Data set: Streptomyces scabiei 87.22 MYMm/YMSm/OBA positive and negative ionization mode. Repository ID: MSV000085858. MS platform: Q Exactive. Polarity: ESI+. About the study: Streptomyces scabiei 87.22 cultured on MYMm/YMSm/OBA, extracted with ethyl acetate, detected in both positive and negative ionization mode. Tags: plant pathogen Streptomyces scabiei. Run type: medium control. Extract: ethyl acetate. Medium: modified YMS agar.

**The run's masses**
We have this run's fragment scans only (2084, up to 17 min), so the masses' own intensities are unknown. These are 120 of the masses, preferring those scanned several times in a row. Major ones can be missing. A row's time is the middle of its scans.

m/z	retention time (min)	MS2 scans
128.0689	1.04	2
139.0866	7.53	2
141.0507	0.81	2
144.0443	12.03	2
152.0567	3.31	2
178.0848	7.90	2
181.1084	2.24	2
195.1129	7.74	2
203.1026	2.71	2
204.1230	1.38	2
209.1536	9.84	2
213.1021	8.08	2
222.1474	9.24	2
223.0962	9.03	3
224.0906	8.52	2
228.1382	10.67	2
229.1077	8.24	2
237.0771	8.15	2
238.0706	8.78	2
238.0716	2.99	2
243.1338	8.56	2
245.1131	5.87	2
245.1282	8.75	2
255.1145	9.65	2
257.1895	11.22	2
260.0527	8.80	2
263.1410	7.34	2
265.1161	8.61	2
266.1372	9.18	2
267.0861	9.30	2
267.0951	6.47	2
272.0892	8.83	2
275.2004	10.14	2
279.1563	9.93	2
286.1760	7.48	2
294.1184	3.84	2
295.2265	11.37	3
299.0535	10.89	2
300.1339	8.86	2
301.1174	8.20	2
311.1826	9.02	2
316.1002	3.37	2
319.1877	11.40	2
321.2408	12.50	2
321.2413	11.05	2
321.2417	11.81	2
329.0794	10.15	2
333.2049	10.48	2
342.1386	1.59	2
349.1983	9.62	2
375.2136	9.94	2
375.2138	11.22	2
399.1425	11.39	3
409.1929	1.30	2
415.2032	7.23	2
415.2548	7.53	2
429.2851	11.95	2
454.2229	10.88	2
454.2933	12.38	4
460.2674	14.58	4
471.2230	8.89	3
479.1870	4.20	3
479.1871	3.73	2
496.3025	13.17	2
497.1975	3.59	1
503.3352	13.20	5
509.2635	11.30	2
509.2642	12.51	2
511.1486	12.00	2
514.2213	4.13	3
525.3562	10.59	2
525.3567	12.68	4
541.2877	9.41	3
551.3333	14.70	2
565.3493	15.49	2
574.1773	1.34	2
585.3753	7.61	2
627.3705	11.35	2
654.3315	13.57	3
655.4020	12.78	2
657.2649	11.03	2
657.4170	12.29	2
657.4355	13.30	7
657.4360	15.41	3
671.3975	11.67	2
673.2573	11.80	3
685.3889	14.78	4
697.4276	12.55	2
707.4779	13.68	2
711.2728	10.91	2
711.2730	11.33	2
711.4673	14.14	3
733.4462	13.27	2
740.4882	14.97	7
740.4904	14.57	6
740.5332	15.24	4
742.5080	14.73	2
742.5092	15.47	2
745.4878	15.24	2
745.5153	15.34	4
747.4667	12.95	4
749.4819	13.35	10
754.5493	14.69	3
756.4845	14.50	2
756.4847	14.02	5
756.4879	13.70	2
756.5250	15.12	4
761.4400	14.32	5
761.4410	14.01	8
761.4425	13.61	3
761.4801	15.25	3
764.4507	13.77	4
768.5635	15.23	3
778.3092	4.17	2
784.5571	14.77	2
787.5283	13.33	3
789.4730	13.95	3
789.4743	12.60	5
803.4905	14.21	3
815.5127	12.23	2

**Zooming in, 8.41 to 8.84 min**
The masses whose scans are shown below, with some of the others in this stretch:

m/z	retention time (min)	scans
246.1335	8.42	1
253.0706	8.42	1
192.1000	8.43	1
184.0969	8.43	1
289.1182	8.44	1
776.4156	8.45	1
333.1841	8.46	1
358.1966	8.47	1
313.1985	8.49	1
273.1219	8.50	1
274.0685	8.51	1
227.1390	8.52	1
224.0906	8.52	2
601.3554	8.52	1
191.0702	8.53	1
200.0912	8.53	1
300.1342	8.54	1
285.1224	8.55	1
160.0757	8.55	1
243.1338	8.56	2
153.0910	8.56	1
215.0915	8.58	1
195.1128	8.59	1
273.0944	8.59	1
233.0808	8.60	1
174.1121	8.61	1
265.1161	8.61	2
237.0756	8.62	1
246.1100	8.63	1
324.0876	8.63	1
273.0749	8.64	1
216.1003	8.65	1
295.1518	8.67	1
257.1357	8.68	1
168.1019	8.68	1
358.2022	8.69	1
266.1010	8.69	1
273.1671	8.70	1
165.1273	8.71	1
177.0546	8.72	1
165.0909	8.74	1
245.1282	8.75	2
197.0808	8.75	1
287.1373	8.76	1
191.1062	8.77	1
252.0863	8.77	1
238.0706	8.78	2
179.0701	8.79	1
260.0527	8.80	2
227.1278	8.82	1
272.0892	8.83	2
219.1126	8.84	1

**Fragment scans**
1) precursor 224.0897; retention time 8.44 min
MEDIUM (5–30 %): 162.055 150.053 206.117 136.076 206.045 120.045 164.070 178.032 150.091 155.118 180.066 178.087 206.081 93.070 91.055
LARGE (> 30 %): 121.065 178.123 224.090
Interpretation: Low-mass fragments fit 150.091 C9H12NO+, 93.070 C7H9+. Formula: undetermined. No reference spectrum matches.

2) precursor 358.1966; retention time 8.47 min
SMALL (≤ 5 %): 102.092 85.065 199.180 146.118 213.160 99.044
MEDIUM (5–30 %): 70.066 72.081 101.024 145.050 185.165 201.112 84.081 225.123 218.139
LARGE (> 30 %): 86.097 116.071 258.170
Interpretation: Ion C16H28N3O6+, likely [M+H]+ of C16H27N3O6; structure open. Estimated probability 0.87.
Fragment ions: m/z 70.066 C4H8N+ | m/z 72.081 C4H10N+ | m/z 84.081 C5H10N+ | m/z 85.065 C5H9O+ | m/z 86.097 C5H12N+ | m/z 101.024 C4H5O3+ | m/z 102.092 C5H12NO+ | m/z 116.071 C5H10NO2+ | m/z 145.050 C6H9O4+ | m/z 185.165 C10H21N2O+ | m/z 201.112 C10H17O4+ | m/z 218.139 C10H20NO4+ | m/z 225.123 C11H17N2O3+ | m/z 258.170 C13H24NO4+

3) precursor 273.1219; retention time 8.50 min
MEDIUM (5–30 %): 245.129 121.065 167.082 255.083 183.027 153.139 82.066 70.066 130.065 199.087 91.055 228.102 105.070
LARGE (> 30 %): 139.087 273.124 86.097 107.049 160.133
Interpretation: Ion C15H17N2O3+, likely [M+H]+ of C15H16N2O3; structure open. Estimated probability 0.84.
Fragment ions: m/z 70.066 C4H8N+ | m/z 82.066 C5H8N+ | m/z 86.097 C5H12N+ | m/z 91.055 C7H7+ | m/z 105.070 C8H9+ | m/z 107.049 C7H7O+ | m/z 121.065 C8H9O+ | m/z 130.065 C9H8N+ | m/z 139.087 C7H11N2O+ | m/z 167.082 C8H11N2O2+ | m/z 199.087 C12H11N2O+ | m/z 228.102 C14H14NO2+ | m/z 245.129 C14H17N2O2+ | m/z 273.124 C15H17N2O3+ precursor
Ranked candidates for C15H16N2O3 [M+H]+: O=C1NC(Cc2ccc(O)cc2)C(=O)N2CCCC=C12 (in silico) (0.08) | CN1C(=O)C2CCCN2C(=O)C1=Cc1ccc(O)cc1 (0.04) | other (0.88)

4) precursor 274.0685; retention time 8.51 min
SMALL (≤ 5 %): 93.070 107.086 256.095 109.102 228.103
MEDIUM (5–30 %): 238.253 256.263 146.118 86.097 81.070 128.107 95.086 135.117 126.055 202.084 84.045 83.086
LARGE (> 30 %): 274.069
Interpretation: Low-mass fragments fit 126.055 C6H8NO2+, 107.086 C8H11+, 95.086 C7H11+, 93.070 C7H9+, 86.097 C5H12N+, 84.045 C4H6NO+, 83.086 C6H11+, 81.070 C6H9+. Formula: undetermined. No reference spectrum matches.

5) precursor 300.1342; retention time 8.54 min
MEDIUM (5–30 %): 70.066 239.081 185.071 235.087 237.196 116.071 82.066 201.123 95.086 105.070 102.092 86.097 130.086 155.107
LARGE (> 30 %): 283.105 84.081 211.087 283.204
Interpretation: Best ion formula, uncertain: C16H18N3O3+. This spectrum alone may not be enough to confirm it. Estimated probability 0.70.
Fragment ions: m/z 70.066 C4H8N+ | m/z 82.066 C5H8N+ | m/z 84.081 C5H10N+ | m/z 86.097 C5H12N+ | m/z 95.086 C7H11+ | m/z 102.092 C5H12NO+ | m/z 105.070 C8H9+ | m/z 116.071 C5H10NO2+ | m/z 130.086 C6H12NO2+ | m/z 185.071 C11H9N2O+ | m/z 211.087 C13H11N2O+ | m/z 235.087 C15H11N2O+ | m/z 239.081 C14H11N2O2+
Ranked candidates for C16H17N3O3 [M+H]+: O=C1C2CC3(O)c4ccccc4NC3N2C(=O)C2CCCN12 (0.22) | other (0.78)

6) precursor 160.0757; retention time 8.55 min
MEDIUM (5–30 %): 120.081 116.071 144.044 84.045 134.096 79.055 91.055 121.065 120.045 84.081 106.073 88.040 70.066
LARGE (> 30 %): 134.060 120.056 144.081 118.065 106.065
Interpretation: Best ion formula, uncertain: C10H10NO+. Estimated probability 0.86.
Fragment ions: m/z 79.055 C6H7+ | m/z 84.045 C4H6NO+ | m/z 91.055 C7H7+ | m/z 106.065 C7H8N+ | m/z 118.065 C8H8N+ | m/z 120.045 C7H6NO+ | m/z 121.065 C8H9O+ | m/z 134.060 C8H8NO+ | m/z 144.044 C9H6NO+

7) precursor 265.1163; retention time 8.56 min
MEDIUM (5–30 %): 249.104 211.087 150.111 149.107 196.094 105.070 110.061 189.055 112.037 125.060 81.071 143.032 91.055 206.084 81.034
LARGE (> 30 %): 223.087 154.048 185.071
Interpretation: Best ion formula, uncertain: C11H18N2NaO4+. This ion alone may not settle the call.

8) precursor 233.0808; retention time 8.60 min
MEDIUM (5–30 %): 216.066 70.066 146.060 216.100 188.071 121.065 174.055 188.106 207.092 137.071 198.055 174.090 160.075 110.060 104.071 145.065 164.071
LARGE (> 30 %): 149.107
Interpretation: Low-mass fragments fit 160.075 C10H10NO+, 137.071 C7H9N2O+, 121.065 C8H9O+, 110.060 C6H8NO+, 104.071 C4H10NO2+. Formula: undetermined. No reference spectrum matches.

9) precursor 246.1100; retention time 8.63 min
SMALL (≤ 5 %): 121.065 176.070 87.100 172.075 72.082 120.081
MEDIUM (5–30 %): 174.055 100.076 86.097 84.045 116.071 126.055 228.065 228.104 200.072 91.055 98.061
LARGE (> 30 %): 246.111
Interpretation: Low-mass fragments fit 126.055 C6H8NO2+, 121.065 C8H9O+, 120.081 C8H10N+, 116.071 C5H10NO2+, 100.076 C5H10NO+, 98.061 C5H8NO+, 91.055 C7H7+, 86.097 C5H12N+, 84.045 C4H6NO+. Formula: undetermined. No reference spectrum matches.

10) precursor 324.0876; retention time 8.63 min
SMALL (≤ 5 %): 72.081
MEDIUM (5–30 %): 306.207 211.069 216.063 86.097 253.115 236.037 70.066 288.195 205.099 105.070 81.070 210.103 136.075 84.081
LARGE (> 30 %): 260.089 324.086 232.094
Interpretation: Low-mass fragments fit 105.070 C8H9+, 86.097 C5H12N+, 84.081 C5H10N+, 81.070 C6H9+. Formula: undetermined. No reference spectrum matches.

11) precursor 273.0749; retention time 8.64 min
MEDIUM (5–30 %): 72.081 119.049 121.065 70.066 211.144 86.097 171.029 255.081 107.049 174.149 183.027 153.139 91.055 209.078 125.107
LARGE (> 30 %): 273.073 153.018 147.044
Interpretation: Low-mass fragments fit 171.029 C7H7O5+, 125.107 C7H13N2+, 121.065 C8H9O+, 107.049 C7H7O+, 91.055 C7H7+, 86.097 C5H12N+. Formula: undetermined. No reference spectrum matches.

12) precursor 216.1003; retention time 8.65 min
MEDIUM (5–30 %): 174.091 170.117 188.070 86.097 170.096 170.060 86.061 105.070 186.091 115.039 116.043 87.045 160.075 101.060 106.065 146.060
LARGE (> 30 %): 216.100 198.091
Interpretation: Losses from the precursor: C2H4 to 188.070, C2H2O to 174.091, CH2O2 to 170.096, C2H6O to 170.060. Low-mass fragments fit 106.065 C7H8N+, 105.070 C8H9+, 101.060 C5H9O2+, 87.045 C4H7O2+, 86.097 C5H12N+, 86.061 C4H8NO+. Formula: undetermined. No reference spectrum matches.

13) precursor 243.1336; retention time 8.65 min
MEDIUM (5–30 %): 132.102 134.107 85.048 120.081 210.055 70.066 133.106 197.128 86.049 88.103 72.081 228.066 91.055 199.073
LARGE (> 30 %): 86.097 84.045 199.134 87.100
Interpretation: Ion C11H19N2O4+, likely [M+H]+ of C11H18N2O4; structure open. Estimated probability 0.83. Likely class: Carboxylic acids and derivatives.
Fragment ions: m/z 70.066 C4H8N+ | m/z 72.081 C4H10N+ | m/z 84.045 C4H6NO+ | m/z 86.097 C5H12N+ | m/z 91.055 C7H7+ | m/z 120.081 C8H10N+ | m/z 132.102 C6H14NO2+ | m/z 197.128 C10H17N2O2+

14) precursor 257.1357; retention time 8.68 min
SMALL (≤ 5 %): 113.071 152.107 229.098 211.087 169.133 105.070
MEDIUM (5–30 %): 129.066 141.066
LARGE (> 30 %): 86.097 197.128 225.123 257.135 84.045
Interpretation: Formula: undetermined. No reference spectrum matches.

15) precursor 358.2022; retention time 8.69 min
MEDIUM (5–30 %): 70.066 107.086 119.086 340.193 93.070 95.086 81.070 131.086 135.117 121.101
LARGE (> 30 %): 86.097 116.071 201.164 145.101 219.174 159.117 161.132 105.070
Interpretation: Best ion formula, uncertain: C21H28NO4+. Estimated probability 0.72.
Fragment ions: m/z 70.066 C4H8N+ | m/z 81.070 C6H9+ | m/z 86.097 C5H12N+ | m/z 93.070 C7H9+ | m/z 95.086 C7H11+ | m/z 105.070 C8H9+ | m/z 107.086 C8H11+ | m/z 116.071 C5H10NO2+ | m/z 119.086 C9H11+ | m/z 121.101 C9H13+ | m/z 131.086 C10H11+ | m/z 135.117 C10H15+ | m/z 145.101 C11H13+ | m/z 159.117 C12H15+ | m/z 161.132 C12H17+ | m/z 201.164 C15H21+ | m/z 219.174 C15H23O+

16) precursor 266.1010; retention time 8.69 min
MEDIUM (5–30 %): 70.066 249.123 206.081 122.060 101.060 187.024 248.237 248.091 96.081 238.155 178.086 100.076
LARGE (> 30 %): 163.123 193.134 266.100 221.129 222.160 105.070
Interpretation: Losses from the precursor: H2O to 248.091, C2H4O2 to 206.081. Low-mass fragments fit 122.060 C7H8NO+, 105.070 C8H9+, 101.060 C5H9O2+, 100.076 C5H10NO+, 96.081 C6H10N+. Formula: undetermined. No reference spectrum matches.

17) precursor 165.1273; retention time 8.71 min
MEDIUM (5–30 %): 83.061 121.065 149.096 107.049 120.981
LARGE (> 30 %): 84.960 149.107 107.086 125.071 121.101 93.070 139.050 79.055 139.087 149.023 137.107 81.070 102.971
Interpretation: Low-mass fragments fit 149.107 C9H13N2+, 149.096 C10H13O+, 137.107 C8H13N2+, 121.101 C9H13+, 121.065 C8H9O+, 107.086 C8H11+, 107.049 C7H7O+, 93.070 C7H9+, 81.070 C6H9+, 79.055 C6H7+. Formula: undetermined. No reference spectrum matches.

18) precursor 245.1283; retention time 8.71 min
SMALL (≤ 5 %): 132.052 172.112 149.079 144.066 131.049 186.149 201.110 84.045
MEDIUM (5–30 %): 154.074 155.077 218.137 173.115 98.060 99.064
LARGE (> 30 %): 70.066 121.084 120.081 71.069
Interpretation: Likely cyclo(L-Phe-D-Pro), O=C1NC(Cc2ccccc2)C(=O)N2CCCC12 or a close isomer (C14H16N2O2, [M+H]+). Estimated probability 0.88. Likely class: Carboxylic acids and derivatives.
Fragment ions: m/z 70.066 C4H8N+ | m/z 98.060 C5H8NO+ | m/z 120.081 C8H10N+ | m/z 154.074 C7H10N2O2+•

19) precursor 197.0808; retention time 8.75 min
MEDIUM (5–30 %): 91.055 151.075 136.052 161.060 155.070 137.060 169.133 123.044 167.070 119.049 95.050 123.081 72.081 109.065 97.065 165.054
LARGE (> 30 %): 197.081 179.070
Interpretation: Ion C10H13O4+, likely [M+H]+ of C10H12O4; structure open. Estimated probability 0.85.
Fragment ions: m/z 91.055 C7H7+ | m/z 95.050 C6H7O+ | m/z 97.065 C6H9O+ | m/z 109.065 C7H9O+ | m/z 119.049 C8H7O+ | m/z 123.044 C7H7O2+ | m/z 123.081 C8H11O+ | m/z 136.052 C8H8O2+• | m/z 137.060 C8H9O2+ | m/z 151.075 C9H11O2+ | m/z 155.070 C8H11O3+ | m/z 161.060 C10H9O2+ | m/z 165.054 C9H9O3+ | m/z 167.070 C9H11O3+ | m/z 179.070 C10H11O3+ | m/z 197.081 C10H13O4+ precursor
Ranked candidates for C10H12O4 [M+H]+: Xanthoxylin, COc1cc(O)c(C(C)=O)c(OC)c1 (0.46) | Hydroxypestalopyrone, COc1cc(C(C)=CCO)oc(=O)c1 (0.04) | 6-[(E)-3-hydroxyprop-1-enyl]-4-methoxy-5-methylpyran-2-one, COc1cc(=O)oc(C=CCO)c1C (0.04) | other (0.46)

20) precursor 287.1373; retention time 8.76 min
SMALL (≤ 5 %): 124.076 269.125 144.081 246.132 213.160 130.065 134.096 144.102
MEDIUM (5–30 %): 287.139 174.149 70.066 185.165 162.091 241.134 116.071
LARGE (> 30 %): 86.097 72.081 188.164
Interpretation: Best ion formula, uncertain: C16H19N2O3+. Estimated probability 0.72.
Fragment ions: m/z 70.066 C4H8N+ | m/z 72.081 C4H10N+ | m/z 86.097 C5H12N+ | m/z 116.071 C5H10NO2+ | m/z 124.076 C7H10NO+ | m/z 144.081 C10H10N+ | m/z 162.091 C10H12NO+ | m/z 241.134 C15H17N2O+ | m/z 287.139 C16H19N2O3+ precursor

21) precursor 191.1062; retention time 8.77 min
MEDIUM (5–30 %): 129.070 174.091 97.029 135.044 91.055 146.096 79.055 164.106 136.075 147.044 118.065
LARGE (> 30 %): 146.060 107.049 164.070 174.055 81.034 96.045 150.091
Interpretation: Losses from the precursor: C4H8 to 135.044. Low-mass fragments fit 150.091 C9H12NO+, 146.096 C10H12N+, 146.060 C9H8NO+, 136.075 C8H10NO+, 129.070 C10H9+, 118.065 C8H8N+, 107.049 C7H7O+, 97.029 C5H5O2+, 91.055 C7H7+, 81.034 C5H5O+, 79.055 C6H7+. Formula: undetermined. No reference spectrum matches.

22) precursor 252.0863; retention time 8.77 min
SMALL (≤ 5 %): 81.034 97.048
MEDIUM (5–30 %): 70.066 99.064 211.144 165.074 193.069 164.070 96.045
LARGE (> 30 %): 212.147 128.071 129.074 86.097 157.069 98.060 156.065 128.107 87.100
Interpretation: Low-mass fragments fit 156.065 C7H10NO3+, 128.071 C6H10NO2+, 98.060 C5H8NO+, 96.045 C5H6NO+, 86.097 C5H12N+, 70.066 C4H8N+. Formula: undetermined. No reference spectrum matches.

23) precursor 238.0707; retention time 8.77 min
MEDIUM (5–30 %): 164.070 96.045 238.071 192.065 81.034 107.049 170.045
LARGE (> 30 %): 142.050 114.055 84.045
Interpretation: Tentatively O=C(CN1C(=O)CCC1C(=O)O)c1ccco1 (C11H11NO5, [M+H]+). Estimated probability 0.69. Likely class: Carboxylic acids and derivatives.
Fragment ions: m/z 81.034 C5H5O+ | m/z 84.045 C4H6NO+ | m/z 96.045 C5H6NO+ | m/z 107.049 C7H7O+ | m/z 114.055 C5H8NO2+ | m/z 142.050 C6H8NO3+ | m/z 164.070 C9H10NO2+ | m/z 170.045 C7H8NO4+ | m/z 192.065 C10H10NO3+ | m/z 238.071 C11H12NO5+ precursor
Ranked candidates for C11H11NO5 [M+H]+: O=C(CN1C(=O)CCC1C(=O)O)c1ccco1 (0.69) | other (0.31)

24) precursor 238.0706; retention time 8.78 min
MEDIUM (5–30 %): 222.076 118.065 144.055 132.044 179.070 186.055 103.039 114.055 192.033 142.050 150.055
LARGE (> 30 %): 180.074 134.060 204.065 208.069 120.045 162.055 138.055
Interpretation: The ion is C11H12NO5+. Estimated probability 0.98. Likely class: Carboxylic acids and derivatives. This scan alone may not settle the call.
Fragment ions: m/z 103.039 C4H7O3+ | m/z 114.055 C5H8NO2+ | m/z 118.065 C8H8N+ | m/z 120.045 C7H6NO+ | m/z 132.044 C8H6NO+ | m/z 134.060 C8H8NO+ | m/z 138.055 C7H8NO2+ | m/z 142.050 C6H8NO3+ | m/z 150.055 C8H8NO2+ | m/z 162.055 C9H8NO2+ | m/z 179.070 C10H11O3+

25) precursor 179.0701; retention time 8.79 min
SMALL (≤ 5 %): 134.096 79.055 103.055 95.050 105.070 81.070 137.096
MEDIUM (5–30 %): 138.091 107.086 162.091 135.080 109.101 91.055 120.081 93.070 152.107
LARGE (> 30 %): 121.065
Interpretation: Elutes with scan 19, and together they fit one molecule, C10H12O4, as [M+H]+ there and [M+H-H2O]+ here. That would make the ion C10H11O3+.
Fragment ions: m/z 91.055 C7H7+ | m/z 93.070 C7H9+ | m/z 107.086 C8H11+ | m/z 121.065 C8H9O+ | m/z 135.080 C9H11O+

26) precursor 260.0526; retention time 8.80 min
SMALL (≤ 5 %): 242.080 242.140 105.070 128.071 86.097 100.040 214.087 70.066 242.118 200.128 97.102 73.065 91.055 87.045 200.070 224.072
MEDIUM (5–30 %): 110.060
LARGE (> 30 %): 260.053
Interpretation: Appears at about the same time as scan 23, and together they fit one molecule, C11H11NO5, as [M+H]+ there and [M+Na]+ here. So this ion is probably C11H11NNaO5+.

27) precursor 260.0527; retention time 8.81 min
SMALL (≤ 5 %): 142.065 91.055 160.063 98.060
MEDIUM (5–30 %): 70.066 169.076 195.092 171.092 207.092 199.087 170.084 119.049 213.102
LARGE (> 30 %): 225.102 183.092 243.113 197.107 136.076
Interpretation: Elutes with scan 23, and together they fit one molecule, C11H11NO5, as [M+H]+ there and [M+Na]+ here. So this ion is probably C11H11NNaO5+.

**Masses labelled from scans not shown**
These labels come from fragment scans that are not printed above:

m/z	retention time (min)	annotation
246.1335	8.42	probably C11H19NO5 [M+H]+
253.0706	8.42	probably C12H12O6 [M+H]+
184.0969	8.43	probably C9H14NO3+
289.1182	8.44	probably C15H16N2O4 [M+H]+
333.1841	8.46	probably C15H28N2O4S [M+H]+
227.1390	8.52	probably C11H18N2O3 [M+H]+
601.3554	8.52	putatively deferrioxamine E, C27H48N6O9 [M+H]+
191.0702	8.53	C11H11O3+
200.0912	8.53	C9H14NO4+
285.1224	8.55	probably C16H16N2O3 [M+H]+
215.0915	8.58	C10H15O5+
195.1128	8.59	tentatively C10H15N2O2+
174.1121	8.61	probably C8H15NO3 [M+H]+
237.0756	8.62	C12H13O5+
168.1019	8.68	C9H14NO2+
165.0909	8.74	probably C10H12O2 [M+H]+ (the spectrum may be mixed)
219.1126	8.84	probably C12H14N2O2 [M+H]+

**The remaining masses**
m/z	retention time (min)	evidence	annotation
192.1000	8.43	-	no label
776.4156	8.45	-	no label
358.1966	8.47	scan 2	probably C16H27N3O6 [M+H]+
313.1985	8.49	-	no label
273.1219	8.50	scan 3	probably C15H16N2O3 [M+H]+
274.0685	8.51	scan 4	no label
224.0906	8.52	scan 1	no label
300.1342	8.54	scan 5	tentatively C16H18N3O3+
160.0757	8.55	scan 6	tentatively C10H10NO+
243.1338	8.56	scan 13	probably C11H18N2O4 [M+H]+
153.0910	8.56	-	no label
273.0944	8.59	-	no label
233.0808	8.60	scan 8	no label
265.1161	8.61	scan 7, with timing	probably [M+Na]+ of the molecule that gives 243.1338 (C11H18N2O4)
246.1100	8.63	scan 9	no label
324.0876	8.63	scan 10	no label
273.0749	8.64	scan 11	no label
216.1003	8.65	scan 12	no label
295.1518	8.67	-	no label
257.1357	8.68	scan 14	no label
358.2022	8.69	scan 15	tentatively C21H28NO4+
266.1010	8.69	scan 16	no label
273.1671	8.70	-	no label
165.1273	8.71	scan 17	no label
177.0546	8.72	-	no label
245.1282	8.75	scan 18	likely cyclo(L-Phe-D-Pro) or an isomer, C14H16N2O2 [M+H]+
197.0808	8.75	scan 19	probably C10H12O4 [M+H]+
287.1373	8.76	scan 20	tentatively C16H19N2O3+
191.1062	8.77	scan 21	no label
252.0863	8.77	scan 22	no label
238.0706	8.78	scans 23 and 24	tentatively O=C(CN1C(=O)CCC1C(=O)O)c1ccco1, C11H11NO5 [M+H]+
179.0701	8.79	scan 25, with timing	probably [M+H-H2O]+ of the molecule that gives 197.0808 (C10H12O4)
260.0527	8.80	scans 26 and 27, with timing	probably [M+Na]+ of the molecule that gives 238.0706 (tentatively O=C(CN1C(=O)CCC1C(=O)O)c1ccco1)
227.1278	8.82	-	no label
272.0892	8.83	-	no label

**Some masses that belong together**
- At 8.56 min, 2 masses probably come from one molecule, C11H18N2O4: 243.1338 [M+H]+ and 265.1161 [M+Na]+.
- At 8.75 min, 2 masses probably come from one molecule, C10H12O4: 197.0808 [M+H]+ and 179.0701 [M+H-H2O]+.
- At 8.78 min, 2 masses probably come from one molecule, tentatively O=C(CN1C(=O)CCC1C(=O)O)c1ccco1 (C11H11NO5): 238.0706 [M+H]+ and 260.0527 [M+Na]+.